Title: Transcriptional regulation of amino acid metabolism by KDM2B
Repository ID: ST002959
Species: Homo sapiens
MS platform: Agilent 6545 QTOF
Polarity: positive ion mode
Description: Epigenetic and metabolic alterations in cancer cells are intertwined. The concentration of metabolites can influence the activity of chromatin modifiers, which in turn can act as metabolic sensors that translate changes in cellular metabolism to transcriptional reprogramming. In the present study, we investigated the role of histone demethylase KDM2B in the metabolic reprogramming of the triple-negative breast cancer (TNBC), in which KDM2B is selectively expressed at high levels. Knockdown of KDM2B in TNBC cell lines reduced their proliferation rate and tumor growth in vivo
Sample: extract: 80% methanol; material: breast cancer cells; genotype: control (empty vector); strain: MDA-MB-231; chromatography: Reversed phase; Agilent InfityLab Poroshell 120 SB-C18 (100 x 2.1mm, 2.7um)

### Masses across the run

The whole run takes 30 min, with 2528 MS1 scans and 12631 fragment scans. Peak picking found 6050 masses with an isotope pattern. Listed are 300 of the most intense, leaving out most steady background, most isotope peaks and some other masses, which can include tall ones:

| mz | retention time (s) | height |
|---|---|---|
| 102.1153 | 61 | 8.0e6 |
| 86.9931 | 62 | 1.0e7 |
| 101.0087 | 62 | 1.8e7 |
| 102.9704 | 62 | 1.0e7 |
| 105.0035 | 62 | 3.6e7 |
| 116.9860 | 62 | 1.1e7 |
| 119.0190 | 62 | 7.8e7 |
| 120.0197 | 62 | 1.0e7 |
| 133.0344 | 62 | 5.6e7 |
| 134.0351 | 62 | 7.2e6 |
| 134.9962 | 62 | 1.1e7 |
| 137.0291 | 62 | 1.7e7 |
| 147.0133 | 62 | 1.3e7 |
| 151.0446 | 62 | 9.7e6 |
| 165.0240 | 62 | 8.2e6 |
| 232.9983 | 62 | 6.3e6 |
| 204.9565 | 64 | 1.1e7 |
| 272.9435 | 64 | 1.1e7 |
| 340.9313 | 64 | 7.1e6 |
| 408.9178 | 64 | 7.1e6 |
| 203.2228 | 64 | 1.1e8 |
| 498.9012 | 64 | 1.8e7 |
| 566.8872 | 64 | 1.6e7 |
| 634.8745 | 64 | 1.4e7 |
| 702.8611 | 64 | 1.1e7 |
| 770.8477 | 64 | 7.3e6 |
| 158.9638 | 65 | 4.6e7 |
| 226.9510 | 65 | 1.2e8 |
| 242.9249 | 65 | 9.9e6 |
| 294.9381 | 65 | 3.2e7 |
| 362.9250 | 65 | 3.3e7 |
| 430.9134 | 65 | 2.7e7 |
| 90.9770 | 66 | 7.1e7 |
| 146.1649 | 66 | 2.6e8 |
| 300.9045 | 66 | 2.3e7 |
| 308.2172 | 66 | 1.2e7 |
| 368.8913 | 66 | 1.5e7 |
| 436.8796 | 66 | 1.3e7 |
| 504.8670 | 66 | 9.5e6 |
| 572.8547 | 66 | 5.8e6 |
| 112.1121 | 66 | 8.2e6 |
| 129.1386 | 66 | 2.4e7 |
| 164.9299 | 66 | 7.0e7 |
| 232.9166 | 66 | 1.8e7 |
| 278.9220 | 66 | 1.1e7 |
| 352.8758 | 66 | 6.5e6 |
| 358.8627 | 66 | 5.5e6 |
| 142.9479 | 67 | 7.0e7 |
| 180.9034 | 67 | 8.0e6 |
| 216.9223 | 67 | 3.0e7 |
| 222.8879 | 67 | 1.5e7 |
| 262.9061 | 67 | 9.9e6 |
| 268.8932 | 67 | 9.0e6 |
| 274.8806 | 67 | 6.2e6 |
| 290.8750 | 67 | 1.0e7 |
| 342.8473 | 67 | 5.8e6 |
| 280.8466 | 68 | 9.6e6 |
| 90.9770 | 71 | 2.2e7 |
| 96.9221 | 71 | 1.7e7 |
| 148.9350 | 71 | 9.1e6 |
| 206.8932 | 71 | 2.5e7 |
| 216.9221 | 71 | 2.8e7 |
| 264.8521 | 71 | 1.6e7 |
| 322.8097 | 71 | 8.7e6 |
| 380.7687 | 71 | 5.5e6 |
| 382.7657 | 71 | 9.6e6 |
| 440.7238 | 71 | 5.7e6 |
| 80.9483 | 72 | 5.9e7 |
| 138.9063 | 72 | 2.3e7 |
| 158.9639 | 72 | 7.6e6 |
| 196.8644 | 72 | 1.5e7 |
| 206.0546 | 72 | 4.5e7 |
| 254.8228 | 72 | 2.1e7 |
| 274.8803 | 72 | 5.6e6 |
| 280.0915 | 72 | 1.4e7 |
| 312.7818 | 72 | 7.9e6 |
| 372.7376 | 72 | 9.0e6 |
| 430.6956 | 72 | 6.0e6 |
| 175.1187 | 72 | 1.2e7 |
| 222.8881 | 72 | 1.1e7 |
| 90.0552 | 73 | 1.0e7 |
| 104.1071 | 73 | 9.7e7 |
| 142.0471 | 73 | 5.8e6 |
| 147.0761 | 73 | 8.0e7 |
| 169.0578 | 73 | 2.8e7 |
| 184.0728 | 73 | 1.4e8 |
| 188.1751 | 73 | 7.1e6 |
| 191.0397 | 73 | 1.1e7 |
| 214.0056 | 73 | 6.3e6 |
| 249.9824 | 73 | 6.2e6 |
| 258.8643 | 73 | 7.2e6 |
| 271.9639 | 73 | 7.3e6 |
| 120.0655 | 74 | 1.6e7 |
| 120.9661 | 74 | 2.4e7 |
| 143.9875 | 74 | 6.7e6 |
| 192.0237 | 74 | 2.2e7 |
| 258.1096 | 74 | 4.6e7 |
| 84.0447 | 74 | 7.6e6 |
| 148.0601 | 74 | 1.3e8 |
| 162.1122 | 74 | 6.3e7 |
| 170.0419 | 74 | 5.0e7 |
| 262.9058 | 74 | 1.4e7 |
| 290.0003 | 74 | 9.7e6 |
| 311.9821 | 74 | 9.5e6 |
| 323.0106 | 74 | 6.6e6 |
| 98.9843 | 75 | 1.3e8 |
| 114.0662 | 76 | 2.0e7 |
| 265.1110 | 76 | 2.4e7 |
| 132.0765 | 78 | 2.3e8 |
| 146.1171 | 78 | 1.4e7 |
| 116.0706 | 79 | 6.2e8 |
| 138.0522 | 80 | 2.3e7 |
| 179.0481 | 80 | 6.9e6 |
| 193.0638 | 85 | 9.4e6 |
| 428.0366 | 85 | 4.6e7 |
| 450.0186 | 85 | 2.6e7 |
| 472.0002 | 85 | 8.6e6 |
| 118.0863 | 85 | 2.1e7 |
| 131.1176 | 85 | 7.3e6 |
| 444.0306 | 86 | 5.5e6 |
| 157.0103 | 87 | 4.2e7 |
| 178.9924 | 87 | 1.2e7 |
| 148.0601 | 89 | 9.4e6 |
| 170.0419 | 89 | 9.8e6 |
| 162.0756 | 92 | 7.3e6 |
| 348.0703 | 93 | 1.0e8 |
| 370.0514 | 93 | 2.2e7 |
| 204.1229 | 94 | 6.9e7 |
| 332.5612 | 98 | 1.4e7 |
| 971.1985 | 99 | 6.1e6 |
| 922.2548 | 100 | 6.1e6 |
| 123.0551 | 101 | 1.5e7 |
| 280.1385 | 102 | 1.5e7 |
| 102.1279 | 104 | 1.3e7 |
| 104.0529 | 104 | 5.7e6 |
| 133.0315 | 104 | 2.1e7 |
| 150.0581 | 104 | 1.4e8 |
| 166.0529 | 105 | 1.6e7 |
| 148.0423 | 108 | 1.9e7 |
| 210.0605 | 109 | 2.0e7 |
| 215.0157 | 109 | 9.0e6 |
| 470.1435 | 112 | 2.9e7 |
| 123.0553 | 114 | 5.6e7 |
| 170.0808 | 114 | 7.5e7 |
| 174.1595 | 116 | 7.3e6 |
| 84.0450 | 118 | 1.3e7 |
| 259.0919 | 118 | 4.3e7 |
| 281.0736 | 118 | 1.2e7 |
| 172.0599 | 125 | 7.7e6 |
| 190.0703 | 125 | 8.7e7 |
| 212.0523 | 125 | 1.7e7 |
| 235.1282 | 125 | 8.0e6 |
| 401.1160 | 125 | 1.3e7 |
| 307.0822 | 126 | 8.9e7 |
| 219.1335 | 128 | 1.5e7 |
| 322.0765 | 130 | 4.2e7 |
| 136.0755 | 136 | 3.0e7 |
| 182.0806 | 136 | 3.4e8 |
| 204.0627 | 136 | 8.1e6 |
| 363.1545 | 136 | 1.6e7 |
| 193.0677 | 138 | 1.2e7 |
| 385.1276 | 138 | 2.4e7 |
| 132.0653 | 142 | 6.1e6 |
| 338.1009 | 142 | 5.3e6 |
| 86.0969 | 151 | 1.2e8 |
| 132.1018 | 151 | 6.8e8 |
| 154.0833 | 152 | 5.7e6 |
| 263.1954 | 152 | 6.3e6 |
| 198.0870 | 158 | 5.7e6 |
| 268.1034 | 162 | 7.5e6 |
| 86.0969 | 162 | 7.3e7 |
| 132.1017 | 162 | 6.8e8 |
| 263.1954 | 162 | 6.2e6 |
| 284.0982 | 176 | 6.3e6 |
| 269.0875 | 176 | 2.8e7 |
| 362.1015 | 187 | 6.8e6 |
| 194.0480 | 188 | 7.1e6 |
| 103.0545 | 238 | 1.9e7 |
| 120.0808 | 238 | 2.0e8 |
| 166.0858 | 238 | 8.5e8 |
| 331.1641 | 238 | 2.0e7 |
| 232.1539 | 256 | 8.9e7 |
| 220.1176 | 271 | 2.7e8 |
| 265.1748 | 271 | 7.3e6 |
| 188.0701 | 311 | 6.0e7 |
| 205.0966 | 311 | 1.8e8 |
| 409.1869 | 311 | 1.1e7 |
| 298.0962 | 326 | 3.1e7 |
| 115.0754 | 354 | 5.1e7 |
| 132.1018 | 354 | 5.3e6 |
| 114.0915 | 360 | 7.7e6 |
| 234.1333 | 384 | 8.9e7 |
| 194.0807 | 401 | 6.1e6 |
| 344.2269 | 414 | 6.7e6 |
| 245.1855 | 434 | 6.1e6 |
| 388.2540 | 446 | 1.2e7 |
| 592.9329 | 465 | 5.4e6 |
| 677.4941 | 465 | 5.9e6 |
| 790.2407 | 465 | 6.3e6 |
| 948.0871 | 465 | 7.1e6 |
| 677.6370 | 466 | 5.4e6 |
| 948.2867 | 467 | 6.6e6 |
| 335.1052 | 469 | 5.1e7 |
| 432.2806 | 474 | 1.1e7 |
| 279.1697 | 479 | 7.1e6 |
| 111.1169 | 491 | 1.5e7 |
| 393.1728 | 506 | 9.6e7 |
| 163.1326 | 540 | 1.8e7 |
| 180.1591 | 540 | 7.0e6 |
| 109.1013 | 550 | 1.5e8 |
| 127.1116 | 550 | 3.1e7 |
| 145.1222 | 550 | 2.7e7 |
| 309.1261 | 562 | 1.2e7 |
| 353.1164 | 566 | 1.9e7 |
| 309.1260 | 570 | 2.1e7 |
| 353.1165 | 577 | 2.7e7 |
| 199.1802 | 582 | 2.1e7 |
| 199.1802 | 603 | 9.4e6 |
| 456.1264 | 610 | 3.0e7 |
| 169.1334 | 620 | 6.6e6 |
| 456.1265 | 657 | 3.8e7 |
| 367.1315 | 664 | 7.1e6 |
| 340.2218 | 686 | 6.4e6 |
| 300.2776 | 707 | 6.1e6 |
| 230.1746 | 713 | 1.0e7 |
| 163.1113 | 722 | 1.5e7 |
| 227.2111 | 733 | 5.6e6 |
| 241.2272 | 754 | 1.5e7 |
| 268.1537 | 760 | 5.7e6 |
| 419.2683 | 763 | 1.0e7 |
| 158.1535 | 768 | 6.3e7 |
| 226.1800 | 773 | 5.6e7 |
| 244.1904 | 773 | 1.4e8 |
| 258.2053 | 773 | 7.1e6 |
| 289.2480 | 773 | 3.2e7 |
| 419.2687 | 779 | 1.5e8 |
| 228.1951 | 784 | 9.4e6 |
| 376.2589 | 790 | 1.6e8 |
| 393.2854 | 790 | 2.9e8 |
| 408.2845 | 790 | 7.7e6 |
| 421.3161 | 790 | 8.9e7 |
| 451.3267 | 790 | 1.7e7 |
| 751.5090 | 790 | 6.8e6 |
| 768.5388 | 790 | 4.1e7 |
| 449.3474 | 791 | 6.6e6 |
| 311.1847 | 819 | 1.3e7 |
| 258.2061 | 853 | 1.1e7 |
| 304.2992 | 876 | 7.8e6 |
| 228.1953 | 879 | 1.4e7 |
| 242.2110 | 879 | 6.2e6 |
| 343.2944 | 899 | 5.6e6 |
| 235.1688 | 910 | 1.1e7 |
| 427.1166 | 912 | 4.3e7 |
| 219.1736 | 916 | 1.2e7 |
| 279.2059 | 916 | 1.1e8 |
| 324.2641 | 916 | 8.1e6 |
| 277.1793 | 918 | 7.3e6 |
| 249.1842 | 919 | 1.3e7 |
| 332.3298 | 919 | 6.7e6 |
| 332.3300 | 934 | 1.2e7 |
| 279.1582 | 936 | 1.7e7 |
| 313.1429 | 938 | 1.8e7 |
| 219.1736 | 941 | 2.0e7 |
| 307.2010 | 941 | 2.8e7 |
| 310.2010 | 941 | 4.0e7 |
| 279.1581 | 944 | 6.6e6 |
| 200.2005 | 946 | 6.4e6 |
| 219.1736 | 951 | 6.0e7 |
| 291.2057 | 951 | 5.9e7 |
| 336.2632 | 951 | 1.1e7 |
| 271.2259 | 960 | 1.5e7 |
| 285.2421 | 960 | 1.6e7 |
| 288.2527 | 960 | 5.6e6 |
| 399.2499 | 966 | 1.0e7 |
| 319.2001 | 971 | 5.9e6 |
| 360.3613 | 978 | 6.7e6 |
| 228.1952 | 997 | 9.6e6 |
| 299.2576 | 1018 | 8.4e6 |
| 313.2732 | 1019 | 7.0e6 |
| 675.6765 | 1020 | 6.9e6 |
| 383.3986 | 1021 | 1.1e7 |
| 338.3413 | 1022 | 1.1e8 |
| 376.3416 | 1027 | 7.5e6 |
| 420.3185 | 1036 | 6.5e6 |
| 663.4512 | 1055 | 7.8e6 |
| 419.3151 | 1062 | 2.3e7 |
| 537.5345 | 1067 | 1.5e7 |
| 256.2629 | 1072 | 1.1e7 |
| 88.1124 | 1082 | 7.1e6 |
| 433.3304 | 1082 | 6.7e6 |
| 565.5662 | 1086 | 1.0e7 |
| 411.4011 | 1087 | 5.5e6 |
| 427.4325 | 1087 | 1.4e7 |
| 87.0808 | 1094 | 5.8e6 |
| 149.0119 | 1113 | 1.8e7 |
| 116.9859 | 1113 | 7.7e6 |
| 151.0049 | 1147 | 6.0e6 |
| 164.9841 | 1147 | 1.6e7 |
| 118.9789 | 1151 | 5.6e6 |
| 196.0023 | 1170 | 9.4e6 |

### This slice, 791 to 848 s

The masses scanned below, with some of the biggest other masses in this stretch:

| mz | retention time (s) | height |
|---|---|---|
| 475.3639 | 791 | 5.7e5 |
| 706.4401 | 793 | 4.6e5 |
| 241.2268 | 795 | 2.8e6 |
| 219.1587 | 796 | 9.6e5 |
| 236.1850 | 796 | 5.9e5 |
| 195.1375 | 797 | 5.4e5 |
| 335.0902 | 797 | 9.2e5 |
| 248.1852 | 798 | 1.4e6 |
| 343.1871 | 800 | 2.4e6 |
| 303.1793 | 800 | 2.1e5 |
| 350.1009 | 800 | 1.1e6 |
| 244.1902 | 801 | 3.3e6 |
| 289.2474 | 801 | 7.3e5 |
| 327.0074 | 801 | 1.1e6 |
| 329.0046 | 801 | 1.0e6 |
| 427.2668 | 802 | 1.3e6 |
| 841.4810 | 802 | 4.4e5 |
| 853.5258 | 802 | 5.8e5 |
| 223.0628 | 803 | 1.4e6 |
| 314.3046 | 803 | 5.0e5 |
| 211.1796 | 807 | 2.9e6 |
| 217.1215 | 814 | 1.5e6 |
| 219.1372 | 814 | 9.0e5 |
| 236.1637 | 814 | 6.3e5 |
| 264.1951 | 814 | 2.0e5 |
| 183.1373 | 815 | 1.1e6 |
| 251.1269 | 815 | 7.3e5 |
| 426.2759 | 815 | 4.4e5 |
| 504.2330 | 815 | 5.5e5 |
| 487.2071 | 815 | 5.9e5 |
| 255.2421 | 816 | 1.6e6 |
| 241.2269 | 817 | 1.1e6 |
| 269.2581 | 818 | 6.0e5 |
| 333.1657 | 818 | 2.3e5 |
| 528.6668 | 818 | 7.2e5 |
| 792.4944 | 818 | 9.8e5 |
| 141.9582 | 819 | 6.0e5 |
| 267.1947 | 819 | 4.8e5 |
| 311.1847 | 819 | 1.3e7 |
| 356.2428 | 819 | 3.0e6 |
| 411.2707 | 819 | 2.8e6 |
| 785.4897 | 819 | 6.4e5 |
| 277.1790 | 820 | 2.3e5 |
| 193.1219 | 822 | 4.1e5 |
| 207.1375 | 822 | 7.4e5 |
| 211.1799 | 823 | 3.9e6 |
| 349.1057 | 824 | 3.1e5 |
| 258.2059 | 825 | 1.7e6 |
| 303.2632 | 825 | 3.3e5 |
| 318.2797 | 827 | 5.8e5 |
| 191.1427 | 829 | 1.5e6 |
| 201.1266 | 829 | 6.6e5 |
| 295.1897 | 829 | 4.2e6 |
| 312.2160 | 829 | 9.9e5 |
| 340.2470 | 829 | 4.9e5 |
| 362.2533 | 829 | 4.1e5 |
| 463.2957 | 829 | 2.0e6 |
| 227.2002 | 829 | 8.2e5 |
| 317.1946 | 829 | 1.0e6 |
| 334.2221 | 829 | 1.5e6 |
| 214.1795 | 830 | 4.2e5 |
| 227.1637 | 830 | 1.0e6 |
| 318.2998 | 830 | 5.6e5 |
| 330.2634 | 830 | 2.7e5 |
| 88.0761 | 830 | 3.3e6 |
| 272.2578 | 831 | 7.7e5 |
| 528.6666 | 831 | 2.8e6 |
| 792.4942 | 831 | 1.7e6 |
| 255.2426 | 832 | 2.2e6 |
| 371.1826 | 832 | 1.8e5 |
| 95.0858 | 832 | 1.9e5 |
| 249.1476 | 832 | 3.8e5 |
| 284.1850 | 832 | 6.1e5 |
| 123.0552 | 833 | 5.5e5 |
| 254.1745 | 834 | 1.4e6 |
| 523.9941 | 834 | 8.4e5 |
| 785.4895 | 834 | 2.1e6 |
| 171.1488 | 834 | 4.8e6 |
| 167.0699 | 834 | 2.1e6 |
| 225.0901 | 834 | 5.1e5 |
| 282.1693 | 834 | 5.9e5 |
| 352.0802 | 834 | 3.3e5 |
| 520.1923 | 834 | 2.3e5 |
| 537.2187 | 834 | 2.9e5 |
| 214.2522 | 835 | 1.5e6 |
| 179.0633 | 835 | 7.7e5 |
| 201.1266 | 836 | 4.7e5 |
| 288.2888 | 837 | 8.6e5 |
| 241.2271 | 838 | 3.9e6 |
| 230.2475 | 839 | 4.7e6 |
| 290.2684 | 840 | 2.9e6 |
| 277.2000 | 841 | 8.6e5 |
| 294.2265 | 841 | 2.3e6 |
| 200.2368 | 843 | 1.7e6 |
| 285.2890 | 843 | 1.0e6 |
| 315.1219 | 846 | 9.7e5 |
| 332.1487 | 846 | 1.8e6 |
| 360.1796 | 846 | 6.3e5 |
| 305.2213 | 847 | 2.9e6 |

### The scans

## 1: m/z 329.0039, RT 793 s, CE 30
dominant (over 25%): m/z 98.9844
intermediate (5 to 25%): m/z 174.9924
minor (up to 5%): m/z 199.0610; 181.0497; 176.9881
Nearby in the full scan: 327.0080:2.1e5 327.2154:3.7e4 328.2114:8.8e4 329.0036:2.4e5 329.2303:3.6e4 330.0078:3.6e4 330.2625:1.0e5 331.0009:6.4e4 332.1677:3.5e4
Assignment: Tentative composition C9H19Cl3O4P+. What was isolated is the M+2 isotope of that ion.

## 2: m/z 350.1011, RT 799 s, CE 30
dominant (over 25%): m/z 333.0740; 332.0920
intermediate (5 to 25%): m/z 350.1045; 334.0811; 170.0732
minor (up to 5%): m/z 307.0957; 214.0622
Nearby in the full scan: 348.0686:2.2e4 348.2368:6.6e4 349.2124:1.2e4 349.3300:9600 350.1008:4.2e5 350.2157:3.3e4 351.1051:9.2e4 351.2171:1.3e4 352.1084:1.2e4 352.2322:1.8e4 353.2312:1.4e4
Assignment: Ion C20H16NO5+, likely [M+H]+ of C20H15NO5; structure open. Likely class: Benzene and substituted derivatives.
Fragment ions:
- m/z 332.0920 C20H14NO4+ (H2O lost)
- m/z 350.1045 C20H16NO5+ precursor
Structure candidates for C20H15NO5 [M+H]+, most likely first:
- NC(=O)c1ccc(Oc2ccc(Oc3ccc(C(=O)O)cc3)cc2)cc1 (in silico): 0.15
- other: 0.85

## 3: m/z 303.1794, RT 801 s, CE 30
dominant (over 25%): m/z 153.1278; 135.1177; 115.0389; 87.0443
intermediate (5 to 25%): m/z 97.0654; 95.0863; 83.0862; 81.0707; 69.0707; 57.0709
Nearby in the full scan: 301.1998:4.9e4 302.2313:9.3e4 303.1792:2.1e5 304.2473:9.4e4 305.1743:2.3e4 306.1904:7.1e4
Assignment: Ion C15H27O6+, likely [M+H]+ of C15H26O6; structure open.
Fragment ions:
- m/z 57.0709 C4H9+
- m/z 69.0707 C5H9+
- m/z 81.0707 C6H9+
- m/z 83.0862 C6H11+
- m/z 87.0443 C4H7O2+
- m/z 95.0863 C7H11+
- m/z 97.0654 C6H9O+
- m/z 115.0389 C5H7O3+
- m/z 135.1177 C10H15+
- m/z 153.1278 C10H17O+

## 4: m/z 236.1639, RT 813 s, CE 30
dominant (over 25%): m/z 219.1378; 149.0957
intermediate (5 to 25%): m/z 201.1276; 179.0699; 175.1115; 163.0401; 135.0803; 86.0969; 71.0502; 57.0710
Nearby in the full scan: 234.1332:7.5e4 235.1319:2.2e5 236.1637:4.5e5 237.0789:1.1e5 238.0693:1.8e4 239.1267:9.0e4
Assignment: Ion C14H22NO2+, likely [M+NH4]+ of C14H18O2; structure open.
Fragment ions:
- m/z 57.0710 C4H9+
- m/z 71.0502 C4H7O+
- m/z 135.0803 C9H11O+
- m/z 149.0957 C10H13O+ (C4H9NO lost)
- m/z 175.1115 C12H15O+ (C2H7NO lost)
- m/z 201.1276 C14H17O+ (H2O + NH3 lost)
- m/z 219.1378 C14H19O2+ (NH3 lost)

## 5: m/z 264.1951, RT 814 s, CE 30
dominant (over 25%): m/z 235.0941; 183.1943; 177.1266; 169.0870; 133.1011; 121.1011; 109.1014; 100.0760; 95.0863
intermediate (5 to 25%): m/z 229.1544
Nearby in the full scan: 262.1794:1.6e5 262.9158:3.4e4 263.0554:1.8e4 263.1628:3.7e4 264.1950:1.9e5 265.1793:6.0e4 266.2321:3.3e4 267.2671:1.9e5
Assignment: Ion formula C16H26NO2+; adduct and structure open.
Fragment ions:
- m/z 95.0863 C7H11+
- m/z 100.0760 C5H10NO+
- m/z 109.1014 C8H13+
- m/z 121.1011 C9H13+
- m/z 133.1011 C10H13+
Structure candidates for C16H25NO2 [M+H]+, most likely first:
- Cyclexanone, O=C1CCCC1(CCN1CCOCC1)C1=CCCC1: 0.11
- other: 0.89

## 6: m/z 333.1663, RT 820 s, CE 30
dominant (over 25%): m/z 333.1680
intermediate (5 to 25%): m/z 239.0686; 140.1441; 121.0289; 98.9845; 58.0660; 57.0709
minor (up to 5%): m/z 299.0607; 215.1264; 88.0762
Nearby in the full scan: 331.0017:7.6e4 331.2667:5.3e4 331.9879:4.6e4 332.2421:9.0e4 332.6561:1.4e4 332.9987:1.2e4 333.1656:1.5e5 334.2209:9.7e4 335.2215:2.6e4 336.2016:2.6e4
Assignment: Ion C17H26NaO5+, likely [M+Na]+ of C17H26O5; structure open. This ion alone may not settle the call.
Fragment ions:
- m/z 57.0709 C4H9+
- m/z 121.0289 C7H5O2+
- m/z 215.1264 C9H20NaO4+
- m/z 333.1680 C17H26NaO5+ precursor

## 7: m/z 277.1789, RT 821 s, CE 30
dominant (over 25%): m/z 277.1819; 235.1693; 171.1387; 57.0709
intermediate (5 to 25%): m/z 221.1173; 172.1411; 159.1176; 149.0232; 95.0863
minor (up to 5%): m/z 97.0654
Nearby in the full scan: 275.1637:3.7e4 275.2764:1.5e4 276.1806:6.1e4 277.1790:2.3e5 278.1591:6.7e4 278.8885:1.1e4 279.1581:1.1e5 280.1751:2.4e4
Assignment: Ion formula C17H25O3+; adduct and structure open.
Fragment ions:
- m/z 57.0709 C4H9+
- m/z 95.0863 C7H11+
- m/z 97.0654 C6H9O+
- m/z 149.0232 C8H5O3+
- m/z 159.1176 C12H15+
- m/z 171.1387 C10H19O2+
- m/z 221.1173 C13H17O3+ (C4H8 lost)
- m/z 235.1693 C15H23O2+ (C2H2O lost)
- m/z 277.1819 C17H25O3+ precursor
Structure candidates for C17H24O3 [M+H]+, most likely first:
- (2,6-ditert-butyl-4-formylphenyl) acetate, CC(=O)Oc1c(C(C)(C)C)cc(C=O)cc1C(C)(C)C: 0.30
- 3,5-Di-tert-butyl-4-hydroxycinnamic acid, (E)-, CC(C)(C)c1cc(C=CC(=O)O)cc(C(C)(C)C)c1O: 0.04
- (2,4-ditert-butyl-6-formylphenyl) acetate, CC(=O)Oc1c(C=O)cc(C(C)(C)C)cc1C(C)(C)C: 0.03
- 1-(3,5-ditert-butyl-4-hydroxyphenyl)propane-1,2-dione, CC(=O)C(=O)c1cc(C(C)(C)C)c(O)c(C(C)(C)C)c1: 0.03
- other: 0.60

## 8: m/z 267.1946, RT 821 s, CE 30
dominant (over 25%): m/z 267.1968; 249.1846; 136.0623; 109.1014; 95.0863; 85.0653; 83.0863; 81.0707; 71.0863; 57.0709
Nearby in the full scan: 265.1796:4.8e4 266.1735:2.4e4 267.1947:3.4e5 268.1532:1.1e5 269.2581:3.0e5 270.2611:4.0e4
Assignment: Ion formula C16H27O3+; adduct and structure open.
Fragment ions:
- m/z 57.0709 C4H9+
- m/z 71.0863 C5H11+
- m/z 81.0707 C6H9+
- m/z 83.0863 C6H11+
- m/z 85.0653 C5H9O+
- m/z 95.0863 C7H11+
- m/z 109.1014 C8H13+
- m/z 267.1968 C16H27O3+ precursor

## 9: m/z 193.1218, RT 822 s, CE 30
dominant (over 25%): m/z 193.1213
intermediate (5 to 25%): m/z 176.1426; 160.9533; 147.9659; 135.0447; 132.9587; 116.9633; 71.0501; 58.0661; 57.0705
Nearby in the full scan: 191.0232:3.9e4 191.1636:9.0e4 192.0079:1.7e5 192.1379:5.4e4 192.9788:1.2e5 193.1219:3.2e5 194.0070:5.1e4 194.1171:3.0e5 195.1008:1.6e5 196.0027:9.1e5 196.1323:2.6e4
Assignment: Low-mass fragments fit 57.0705 C4H9+.

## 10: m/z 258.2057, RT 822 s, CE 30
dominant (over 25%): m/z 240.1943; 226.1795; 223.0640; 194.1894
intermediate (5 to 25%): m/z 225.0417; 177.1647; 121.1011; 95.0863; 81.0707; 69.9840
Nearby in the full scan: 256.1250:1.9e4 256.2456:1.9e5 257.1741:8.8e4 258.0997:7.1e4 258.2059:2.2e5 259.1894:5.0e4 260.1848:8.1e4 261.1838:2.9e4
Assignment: Ion formula C14H28NO3+; adduct and structure open.

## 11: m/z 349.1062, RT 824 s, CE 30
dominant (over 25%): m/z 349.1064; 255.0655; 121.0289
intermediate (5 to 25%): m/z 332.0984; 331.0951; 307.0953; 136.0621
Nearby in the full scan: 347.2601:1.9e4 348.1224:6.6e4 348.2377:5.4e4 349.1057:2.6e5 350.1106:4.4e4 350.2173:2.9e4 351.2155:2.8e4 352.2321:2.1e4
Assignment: Ion C21H17O5+, likely [M+H]+ of C21H16O5; structure open.
Fragment ions:
- m/z 121.0289 C7H5O2+
- m/z 255.0655 C15H11O4+ (C6H6O lost)
- m/z 349.1064 C21H17O5+ precursor

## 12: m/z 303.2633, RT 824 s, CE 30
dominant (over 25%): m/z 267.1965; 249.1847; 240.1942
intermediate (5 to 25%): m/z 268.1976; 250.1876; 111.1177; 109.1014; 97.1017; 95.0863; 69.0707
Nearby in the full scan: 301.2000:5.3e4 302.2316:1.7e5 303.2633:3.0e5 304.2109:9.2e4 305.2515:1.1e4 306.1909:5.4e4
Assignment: Low-mass fragments fit 111.1177 C8H15+, 97.1017 C7H13+, 95.0863 C7H11+, 69.0707 C5H9+.

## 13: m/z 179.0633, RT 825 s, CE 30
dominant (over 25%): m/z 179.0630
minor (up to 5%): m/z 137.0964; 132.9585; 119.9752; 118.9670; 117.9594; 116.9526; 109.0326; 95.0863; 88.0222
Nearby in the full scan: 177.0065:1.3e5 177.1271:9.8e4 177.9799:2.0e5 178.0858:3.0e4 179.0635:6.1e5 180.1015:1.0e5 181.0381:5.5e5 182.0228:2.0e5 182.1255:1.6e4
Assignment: No annotation.

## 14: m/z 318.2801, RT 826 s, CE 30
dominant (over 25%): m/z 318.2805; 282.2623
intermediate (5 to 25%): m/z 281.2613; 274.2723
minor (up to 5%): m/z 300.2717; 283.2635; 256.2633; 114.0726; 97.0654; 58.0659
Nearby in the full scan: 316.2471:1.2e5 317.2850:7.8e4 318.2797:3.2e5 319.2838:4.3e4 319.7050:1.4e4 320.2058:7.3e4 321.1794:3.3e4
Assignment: Neutral losses: H2O to 300.2717. Low-mass fragments fit 97.0654 C6H9O+.

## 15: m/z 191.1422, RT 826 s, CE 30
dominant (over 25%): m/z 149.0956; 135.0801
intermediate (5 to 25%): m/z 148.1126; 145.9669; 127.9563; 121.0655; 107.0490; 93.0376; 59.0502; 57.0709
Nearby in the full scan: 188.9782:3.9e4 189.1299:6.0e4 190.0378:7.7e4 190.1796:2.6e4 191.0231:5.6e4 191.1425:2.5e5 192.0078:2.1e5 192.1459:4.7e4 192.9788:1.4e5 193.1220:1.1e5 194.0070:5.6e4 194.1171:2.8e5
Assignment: Ion C13H19O+, likely [M+H]+ of C13H18O; structure open.
Fragment ions:
- m/z 57.0709 C4H9+
- m/z 59.0502 C3H7O+
- m/z 107.0490 C7H7O+ (C6H12 lost)
- m/z 121.0655 C8H9O+ (C5H10 lost)
- m/z 135.0801 C9H11O+ (C4H8 lost)

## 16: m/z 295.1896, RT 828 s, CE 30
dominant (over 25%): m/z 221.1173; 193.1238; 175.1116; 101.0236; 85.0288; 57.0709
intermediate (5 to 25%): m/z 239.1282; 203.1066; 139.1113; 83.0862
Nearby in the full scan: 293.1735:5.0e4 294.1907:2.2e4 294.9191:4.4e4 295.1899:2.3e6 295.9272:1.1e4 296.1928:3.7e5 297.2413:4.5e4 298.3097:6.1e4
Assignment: Ion C17H27O4+, likely [M+H]+ of C17H26O4; structure open.
Fragment ions:
- m/z 57.0709 C4H9+
- m/z 83.0862 C6H11+
- m/z 85.0288 C4H5O2+
- m/z 101.0236 C4H5O3+
- m/z 139.1113 C9H15O+
- m/z 175.1116 C12H15O+
- m/z 193.1238 C12H17O2+
- m/z 221.1173 C13H17O3+ (C4H10O lost)
- m/z 239.1282 C13H19O4+ (C4H8 lost)

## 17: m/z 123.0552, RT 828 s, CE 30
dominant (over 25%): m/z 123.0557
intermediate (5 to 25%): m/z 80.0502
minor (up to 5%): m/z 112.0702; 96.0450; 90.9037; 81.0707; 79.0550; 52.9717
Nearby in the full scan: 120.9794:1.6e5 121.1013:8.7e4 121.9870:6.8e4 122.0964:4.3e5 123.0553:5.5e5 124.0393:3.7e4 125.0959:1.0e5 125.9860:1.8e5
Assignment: Likely Nicotinamide, NC(=O)c1cccnc1 (C6H6N2O, [M+H]+).

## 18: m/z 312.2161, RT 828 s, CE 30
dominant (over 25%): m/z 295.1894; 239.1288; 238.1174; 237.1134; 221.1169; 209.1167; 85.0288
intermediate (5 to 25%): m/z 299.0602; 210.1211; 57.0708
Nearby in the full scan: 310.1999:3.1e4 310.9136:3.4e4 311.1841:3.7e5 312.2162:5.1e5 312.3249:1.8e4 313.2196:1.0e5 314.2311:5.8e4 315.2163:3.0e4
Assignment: Elutes with scan 16, and the two masses fit one molecule, C17H26O4, as [M+H]+ there and [M+NH4]+ here. So this ion is probably C17H30NO4+.

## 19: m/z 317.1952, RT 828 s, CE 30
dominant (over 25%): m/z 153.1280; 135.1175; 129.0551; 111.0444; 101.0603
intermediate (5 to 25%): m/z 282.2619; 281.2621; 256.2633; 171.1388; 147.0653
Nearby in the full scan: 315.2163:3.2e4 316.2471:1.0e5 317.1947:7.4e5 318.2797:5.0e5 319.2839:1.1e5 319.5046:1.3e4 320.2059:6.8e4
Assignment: Ion C16H29O6+, likely [M+H]+ of C16H28O6; structure open.
Fragment ions:
- m/z 101.0603 C5H9O2+
- m/z 111.0444 C6H7O2+
- m/z 129.0551 C6H9O3+
- m/z 135.1175 C10H15+
- m/z 147.0653 C6H11O4+
- m/z 153.1280 C10H17O+
- m/z 171.1388 C10H19O2+

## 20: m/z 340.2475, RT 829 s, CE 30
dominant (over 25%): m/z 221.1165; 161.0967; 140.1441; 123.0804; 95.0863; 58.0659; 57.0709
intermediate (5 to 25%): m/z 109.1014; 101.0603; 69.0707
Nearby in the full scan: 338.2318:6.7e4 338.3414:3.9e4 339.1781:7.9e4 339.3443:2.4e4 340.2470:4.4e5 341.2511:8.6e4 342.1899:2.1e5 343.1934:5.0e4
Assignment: Ion formula C19H34NO4+; adduct and structure open.
Fragment ions:
- m/z 57.0709 C4H9+
- m/z 69.0707 C5H9+
- m/z 95.0863 C7H11+
- m/z 101.0603 C5H9O2+
- m/z 109.1014 C8H13+
- m/z 123.0804 C8H11O+
- m/z 161.0967 C11H13O+

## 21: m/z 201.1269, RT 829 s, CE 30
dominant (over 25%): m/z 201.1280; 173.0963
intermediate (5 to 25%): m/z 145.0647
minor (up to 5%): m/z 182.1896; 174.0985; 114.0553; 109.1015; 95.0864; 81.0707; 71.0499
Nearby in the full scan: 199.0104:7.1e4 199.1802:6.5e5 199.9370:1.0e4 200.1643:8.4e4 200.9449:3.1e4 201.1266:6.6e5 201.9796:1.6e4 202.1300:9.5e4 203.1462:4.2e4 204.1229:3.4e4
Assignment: Tentative composition C14H17O+.
Fragment ions:
- m/z 71.0499 C4H7O+
- m/z 81.0707 C6H9+
- m/z 95.0864 C7H11+
- m/z 109.1015 C8H13+ (C6H4O lost)
- m/z 145.0647 C10H9O+ (C4H8 lost)
- m/z 173.0963 C12H13O+ (C2H4 lost)
- m/z 201.1280 C14H17O+ precursor

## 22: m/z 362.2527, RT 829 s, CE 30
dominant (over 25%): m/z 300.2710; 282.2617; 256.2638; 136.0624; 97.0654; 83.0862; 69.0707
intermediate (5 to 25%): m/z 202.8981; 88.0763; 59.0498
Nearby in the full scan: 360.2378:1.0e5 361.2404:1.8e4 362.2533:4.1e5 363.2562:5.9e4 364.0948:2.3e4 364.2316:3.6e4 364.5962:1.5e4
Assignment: Tentative composition C18H36NO6+. A better scan would help confirm this.
Fragment ions:
- m/z 59.0498 C3H7O+
- m/z 69.0707 C5H9+
- m/z 83.0862 C6H11+
- m/z 88.0763 C4H10NO+
- m/z 97.0654 C6H9O+
- m/z 256.2638 C16H34NO+

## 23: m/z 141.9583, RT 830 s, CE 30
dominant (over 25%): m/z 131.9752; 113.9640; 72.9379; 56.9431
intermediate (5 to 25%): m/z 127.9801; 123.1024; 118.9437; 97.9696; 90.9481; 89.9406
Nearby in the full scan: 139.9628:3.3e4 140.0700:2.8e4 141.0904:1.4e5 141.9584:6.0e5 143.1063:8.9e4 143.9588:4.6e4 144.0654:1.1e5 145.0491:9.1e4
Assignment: Reads as inorganic or metal-containing ion.

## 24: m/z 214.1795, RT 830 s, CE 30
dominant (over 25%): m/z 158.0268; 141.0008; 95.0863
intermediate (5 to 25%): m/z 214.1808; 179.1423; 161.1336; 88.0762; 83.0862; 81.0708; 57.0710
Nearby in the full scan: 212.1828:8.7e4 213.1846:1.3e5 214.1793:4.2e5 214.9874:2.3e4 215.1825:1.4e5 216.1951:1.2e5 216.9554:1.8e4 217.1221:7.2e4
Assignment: Low-mass fragments fit 95.0863 C7H11+, 88.0762 C4H10NO+, 83.0862 C6H11+, 81.0708 C6H9+.

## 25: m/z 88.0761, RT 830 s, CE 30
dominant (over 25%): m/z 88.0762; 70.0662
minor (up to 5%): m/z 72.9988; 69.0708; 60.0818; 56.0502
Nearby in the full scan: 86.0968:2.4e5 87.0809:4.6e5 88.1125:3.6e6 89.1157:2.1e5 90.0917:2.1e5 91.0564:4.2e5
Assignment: Neutral losses: H2O to 70.0662. Low-mass fragments fit 56.0502 C3H6N+.

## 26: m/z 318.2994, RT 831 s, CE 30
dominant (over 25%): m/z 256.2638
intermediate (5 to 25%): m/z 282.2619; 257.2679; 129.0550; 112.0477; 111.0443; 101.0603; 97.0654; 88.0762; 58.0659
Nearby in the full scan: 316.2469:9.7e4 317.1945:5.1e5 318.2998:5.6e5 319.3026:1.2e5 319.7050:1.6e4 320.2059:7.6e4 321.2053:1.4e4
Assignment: Ranked ion formulas (unconfirmed): C18H40NO3+, score 0.86. Assuming C18H40NO3+: fragment formulas: 256.2638 C16H34NO+, 101.0603 C5H9O2+, 97.0654 C6H9O+, 88.0762 C4H10NO+, 58.0659 C3H8N+.

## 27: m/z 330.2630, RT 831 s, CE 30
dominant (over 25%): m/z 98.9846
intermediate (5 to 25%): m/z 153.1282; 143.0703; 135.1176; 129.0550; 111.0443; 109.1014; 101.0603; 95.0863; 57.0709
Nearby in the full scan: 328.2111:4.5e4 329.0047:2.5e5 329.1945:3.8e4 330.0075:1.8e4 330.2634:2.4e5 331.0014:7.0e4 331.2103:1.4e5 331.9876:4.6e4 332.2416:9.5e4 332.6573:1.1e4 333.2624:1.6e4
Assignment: Ion C18H36NO4+, likely [M+NH4]+ of C18H32O4; structure open. Some main peaks are unassigned, so the spectrum may be mixed.

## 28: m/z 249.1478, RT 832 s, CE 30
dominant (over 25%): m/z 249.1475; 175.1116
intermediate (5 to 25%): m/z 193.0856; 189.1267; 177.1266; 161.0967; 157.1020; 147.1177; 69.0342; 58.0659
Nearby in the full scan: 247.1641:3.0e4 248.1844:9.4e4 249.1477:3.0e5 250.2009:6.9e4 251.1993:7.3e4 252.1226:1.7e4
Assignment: Neutral losses: C4H8 to 193.0856. Low-mass fragments fit 157.1020 C12H13+, 147.1177 C11H15+, 69.0342 C4H5O+.

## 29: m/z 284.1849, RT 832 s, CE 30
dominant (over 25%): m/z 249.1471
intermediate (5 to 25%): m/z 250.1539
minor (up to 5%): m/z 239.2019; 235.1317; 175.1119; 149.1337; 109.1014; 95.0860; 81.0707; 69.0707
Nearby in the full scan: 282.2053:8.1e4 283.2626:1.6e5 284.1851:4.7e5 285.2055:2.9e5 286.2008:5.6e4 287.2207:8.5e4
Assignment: Ion C15H26NO4+, likely [M+NH4]+ of C15H22O4; structure open.

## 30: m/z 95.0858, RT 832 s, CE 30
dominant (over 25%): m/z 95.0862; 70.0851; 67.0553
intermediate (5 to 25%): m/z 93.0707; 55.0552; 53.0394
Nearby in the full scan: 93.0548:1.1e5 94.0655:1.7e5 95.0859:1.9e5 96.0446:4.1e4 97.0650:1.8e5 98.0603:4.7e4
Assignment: Neutral losses: C2H4 to 67.0553, C3H6 to 53.0394. Low-mass fragments fit 93.0707 C7H9+.

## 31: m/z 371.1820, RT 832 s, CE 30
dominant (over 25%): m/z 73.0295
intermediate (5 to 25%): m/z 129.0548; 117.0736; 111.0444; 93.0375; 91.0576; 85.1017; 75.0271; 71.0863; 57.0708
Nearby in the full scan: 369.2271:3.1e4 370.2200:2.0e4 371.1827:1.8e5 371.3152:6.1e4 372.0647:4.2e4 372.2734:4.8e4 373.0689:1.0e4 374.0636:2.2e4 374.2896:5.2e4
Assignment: Low-mass fragments fit 129.0548 C6H9O3+, 111.0444 C6H7O2+, 85.1017 C6H13+, 71.0863 C5H11+.

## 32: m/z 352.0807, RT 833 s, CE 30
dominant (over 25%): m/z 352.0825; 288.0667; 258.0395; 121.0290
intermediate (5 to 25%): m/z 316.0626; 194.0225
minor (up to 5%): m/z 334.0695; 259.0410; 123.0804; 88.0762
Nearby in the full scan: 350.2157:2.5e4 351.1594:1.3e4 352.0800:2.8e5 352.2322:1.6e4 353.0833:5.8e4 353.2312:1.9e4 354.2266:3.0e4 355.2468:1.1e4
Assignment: Tentative composition C19H14NO6+.
Fragment ions:
- m/z 121.0290 C7H5O2+
- m/z 288.0667 C18H10NO3+ (CH2O2 + H2O lost)
- m/z 316.0626 C19H10NO4+ (2 H2O lost)
- m/z 352.0825 C19H14NO6+ precursor

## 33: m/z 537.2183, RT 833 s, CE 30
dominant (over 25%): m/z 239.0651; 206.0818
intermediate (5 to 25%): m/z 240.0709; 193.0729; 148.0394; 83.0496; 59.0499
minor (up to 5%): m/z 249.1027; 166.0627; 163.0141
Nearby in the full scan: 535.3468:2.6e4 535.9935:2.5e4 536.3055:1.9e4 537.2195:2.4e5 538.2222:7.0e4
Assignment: Ranked ion formulas (unconfirmed): C24H33N4O10+, score 0.09. Low-mass fragments fit 83.0496 C5H7O+, 59.0499 C3H7O+.

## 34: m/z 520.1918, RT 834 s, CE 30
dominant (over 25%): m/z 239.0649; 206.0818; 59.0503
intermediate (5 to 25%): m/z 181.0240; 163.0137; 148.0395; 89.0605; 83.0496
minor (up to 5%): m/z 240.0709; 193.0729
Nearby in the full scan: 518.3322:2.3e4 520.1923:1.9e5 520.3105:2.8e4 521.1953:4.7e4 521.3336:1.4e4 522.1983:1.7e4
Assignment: Low-mass fragments fit 89.0605 C4H9O2+, 83.0496 C5H7O+.

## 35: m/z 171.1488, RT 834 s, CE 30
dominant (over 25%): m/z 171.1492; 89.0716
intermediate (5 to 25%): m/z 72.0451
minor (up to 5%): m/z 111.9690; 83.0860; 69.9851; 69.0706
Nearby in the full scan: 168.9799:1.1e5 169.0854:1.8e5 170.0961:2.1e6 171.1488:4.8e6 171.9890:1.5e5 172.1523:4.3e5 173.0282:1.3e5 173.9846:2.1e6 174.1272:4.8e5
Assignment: Tentatively 3-Cyclohexyl-1,1-dimethylurea, CN(C)C(=O)NC1CCCCC1 (C9H18N2O, [M+H]+).
Fragment ions:
- m/z 72.0451 C3H6NO+ (C6H13N lost)
- m/z 83.0860 C6H11+ (C3H8N2O lost)
- m/z 89.0716 C3H9N2O+ (C6H10 lost)
- m/z 171.1492 C9H19N2O+ precursor
Structure candidates for C9H18N2O [M+H]+, most likely first:
- 3-Cyclohexyl-1,1-dimethylurea, CN(C)C(=O)NC1CCCCC1: 0.65
- other: 0.35

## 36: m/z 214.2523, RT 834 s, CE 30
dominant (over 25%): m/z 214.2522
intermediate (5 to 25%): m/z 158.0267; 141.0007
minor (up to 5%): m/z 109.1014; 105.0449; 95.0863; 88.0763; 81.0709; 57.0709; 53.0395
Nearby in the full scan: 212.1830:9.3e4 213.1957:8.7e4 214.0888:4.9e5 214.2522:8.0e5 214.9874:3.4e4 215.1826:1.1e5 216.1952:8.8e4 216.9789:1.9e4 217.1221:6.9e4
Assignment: Tentative composition C14H32N+.

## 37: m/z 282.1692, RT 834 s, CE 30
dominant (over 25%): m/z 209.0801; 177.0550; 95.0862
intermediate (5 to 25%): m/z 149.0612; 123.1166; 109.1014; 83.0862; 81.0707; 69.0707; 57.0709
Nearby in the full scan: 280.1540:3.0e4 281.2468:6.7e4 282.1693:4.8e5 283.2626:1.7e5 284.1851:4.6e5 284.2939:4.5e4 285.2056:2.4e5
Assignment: Ion C15H24NO4+, likely [M+NH4]+ of C15H20O4; structure open.
Fragment ions:
- m/z 57.0709 C4H9+
- m/z 69.0707 C5H9+
- m/z 81.0707 C6H9+
- m/z 83.0862 C6H11+
- m/z 95.0862 C7H11+
- m/z 109.1014 C8H13+
- m/z 123.1166 C9H15+
- m/z 149.0612 C9H9O2+

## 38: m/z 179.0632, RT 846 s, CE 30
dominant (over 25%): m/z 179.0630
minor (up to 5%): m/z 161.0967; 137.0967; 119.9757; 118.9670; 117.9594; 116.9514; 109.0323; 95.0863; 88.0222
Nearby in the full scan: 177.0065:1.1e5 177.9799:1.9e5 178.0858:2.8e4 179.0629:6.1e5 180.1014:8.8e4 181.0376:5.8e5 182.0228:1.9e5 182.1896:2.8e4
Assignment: Unassigned.

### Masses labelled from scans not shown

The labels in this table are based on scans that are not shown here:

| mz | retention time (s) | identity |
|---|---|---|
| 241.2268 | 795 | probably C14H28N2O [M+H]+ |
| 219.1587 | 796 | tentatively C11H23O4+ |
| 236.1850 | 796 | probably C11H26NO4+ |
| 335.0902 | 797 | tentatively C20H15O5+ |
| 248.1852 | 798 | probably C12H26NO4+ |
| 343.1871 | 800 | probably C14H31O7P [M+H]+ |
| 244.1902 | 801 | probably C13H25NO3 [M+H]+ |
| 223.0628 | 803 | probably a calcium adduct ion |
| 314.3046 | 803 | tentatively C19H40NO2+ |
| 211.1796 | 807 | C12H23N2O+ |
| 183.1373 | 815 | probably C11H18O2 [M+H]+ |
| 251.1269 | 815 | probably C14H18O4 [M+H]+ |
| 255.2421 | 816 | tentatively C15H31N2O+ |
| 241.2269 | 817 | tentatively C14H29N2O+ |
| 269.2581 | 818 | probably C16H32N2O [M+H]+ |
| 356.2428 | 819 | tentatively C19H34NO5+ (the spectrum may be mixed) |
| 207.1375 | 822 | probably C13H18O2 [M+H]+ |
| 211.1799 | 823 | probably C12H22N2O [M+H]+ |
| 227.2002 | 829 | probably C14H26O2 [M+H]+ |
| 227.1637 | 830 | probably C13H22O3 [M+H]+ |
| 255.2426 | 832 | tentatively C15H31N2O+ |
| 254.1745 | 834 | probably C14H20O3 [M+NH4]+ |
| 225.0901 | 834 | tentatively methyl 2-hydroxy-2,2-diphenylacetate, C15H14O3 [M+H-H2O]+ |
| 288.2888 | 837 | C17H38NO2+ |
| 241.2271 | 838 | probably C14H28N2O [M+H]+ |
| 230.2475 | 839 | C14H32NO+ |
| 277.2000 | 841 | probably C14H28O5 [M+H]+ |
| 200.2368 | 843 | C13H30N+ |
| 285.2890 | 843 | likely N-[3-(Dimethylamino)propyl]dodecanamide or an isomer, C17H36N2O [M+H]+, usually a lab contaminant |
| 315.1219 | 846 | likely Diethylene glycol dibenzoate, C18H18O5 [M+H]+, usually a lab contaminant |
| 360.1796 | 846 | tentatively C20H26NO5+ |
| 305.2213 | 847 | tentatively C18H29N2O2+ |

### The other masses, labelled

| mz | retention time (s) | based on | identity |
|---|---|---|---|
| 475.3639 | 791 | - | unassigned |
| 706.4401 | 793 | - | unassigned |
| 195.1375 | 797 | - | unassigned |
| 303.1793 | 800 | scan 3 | probably C15H26O6 [M+H]+ |
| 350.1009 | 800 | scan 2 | probably C20H15NO5 [M+H]+ |
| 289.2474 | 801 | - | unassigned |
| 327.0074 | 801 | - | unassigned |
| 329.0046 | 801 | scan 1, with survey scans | probably an isotope peak of 327.0074 |
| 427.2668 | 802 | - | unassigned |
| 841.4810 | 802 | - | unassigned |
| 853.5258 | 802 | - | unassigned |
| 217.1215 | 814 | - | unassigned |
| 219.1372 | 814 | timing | probably [M+H]+ of the molecule that gives 236.1637 (C14H18O2) |
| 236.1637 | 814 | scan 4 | probably C14H18O2 [M+NH4]+ |
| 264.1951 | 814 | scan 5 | C16H26NO2+ |
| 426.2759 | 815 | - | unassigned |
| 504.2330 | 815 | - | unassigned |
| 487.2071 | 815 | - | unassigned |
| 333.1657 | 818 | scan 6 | probably C17H26O5 [M+Na]+ |
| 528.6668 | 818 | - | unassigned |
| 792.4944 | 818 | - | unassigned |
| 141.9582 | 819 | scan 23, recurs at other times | probably an inorganic or metal-containing ion (perhaps background, or a peak's tail) |
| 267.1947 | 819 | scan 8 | C16H27O3+ |
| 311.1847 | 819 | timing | probably [M+H]+ of the molecule that gives 333.1657 (C17H26O5) |
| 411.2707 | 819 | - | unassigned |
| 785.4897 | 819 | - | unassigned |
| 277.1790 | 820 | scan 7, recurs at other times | C17H25O3+ (perhaps background, or a peak's tail) |
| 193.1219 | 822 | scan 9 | unassigned |
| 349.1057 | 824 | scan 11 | probably C21H16O5 [M+H]+ |
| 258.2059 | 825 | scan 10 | probably C14H28NO3+ |
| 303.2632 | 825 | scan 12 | unassigned |
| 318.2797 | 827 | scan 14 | unassigned |
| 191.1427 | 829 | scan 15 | probably C13H18O [M+H]+ |
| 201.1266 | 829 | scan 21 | tentatively C14H17O+ |
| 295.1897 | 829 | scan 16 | probably C17H26O4 [M+H]+ |
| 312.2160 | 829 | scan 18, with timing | probably [M+NH4]+ of the molecule that gives 295.1897 (C17H26O4) |
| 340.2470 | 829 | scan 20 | C19H34NO4+ |
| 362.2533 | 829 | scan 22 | tentatively C18H36NO6+ |
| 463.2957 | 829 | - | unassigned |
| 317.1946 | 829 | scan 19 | probably C16H28O6 [M+H]+ |
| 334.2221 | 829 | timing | probably [M+NH4]+ of the molecule that gives 317.1946 (C16H28O6) |
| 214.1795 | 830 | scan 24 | unassigned |
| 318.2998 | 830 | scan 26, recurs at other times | unassigned (perhaps background, or a peak's tail) |
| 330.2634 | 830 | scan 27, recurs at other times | probably C18H32O4 [M+NH4]+ (the spectrum may be mixed) (perhaps background, or a peak's tail) |
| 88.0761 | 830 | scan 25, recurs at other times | unassigned (perhaps background, or a peak's tail) |
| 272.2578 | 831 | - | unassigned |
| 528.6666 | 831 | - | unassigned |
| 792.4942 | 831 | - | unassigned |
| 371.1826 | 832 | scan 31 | unassigned |
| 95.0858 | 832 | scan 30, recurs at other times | unassigned (perhaps background, or a peak's tail) |
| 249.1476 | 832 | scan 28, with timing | probably [M+H-H2O]+ of the molecule that gives 284.1850 (C15H22O4) |
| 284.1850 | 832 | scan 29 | probably C15H22O4 [M+NH4]+ |
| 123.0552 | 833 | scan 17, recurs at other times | likely Nicotinamide, C6H6N2O [M+H]+ (perhaps background, or a peak's tail) |
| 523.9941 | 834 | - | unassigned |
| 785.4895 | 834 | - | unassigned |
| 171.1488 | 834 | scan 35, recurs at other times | tentatively 3-Cyclohexyl-1,1-dimethylurea, C9H18N2O [M+H]+ (perhaps background, or a peak's tail) |
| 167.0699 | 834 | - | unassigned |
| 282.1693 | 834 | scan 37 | probably C15H20O4 [M+NH4]+ |
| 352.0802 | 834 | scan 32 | tentatively C19H14NO6+ |
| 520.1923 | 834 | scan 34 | unassigned |
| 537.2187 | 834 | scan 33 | unassigned |
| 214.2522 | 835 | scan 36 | tentatively C14H32N+ |
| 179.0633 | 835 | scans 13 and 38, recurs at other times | unassigned (perhaps background, or a peak's tail) |
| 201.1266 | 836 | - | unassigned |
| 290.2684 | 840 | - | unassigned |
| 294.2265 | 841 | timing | probably [M+NH4]+ of the molecule that gives 277.2000 (C14H28O5) |
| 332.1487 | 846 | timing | probably [M+NH4]+ of the molecule that gives 315.1219 (likely Diethylene glycol dibenzoate), usually a lab contaminant |

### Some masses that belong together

- At 814 s, 2 masses probably come from one molecule, C14H18O2: 236.1637 [M+NH4]+ and 219.1372 [M+H]+.
- At 818 s, 2 masses probably come from one molecule, C17H26O5: 333.1657 [M+Na]+ and 311.1847 [M+H]+.
- At 829 s, 2 masses probably come from one molecule, C17H26O4: 295.1897 [M+H]+ and 312.2160 [M+NH4]+.
- At 829 s, 2 masses probably come from one molecule, C16H28O6: 317.1946 [M+H]+ and 334.2221 [M+NH4]+.
- At 832 s, 2 masses probably come from one molecule, C15H22O4: 284.1850 [M+NH4]+ and 249.1476 [M+H-H2O]+.
- At 841 s, 2 masses probably come from one molecule, C14H28O5: 277.2000 [M+H]+ and 294.2265 [M+NH4]+.
- At 846 s, 2 masses probably come from one molecule, likely Diethylene glycol dibenzoate (C18H18O5), usually a lab contaminant: 315.1219 [M+H]+ and 332.1487 [M+NH4]+.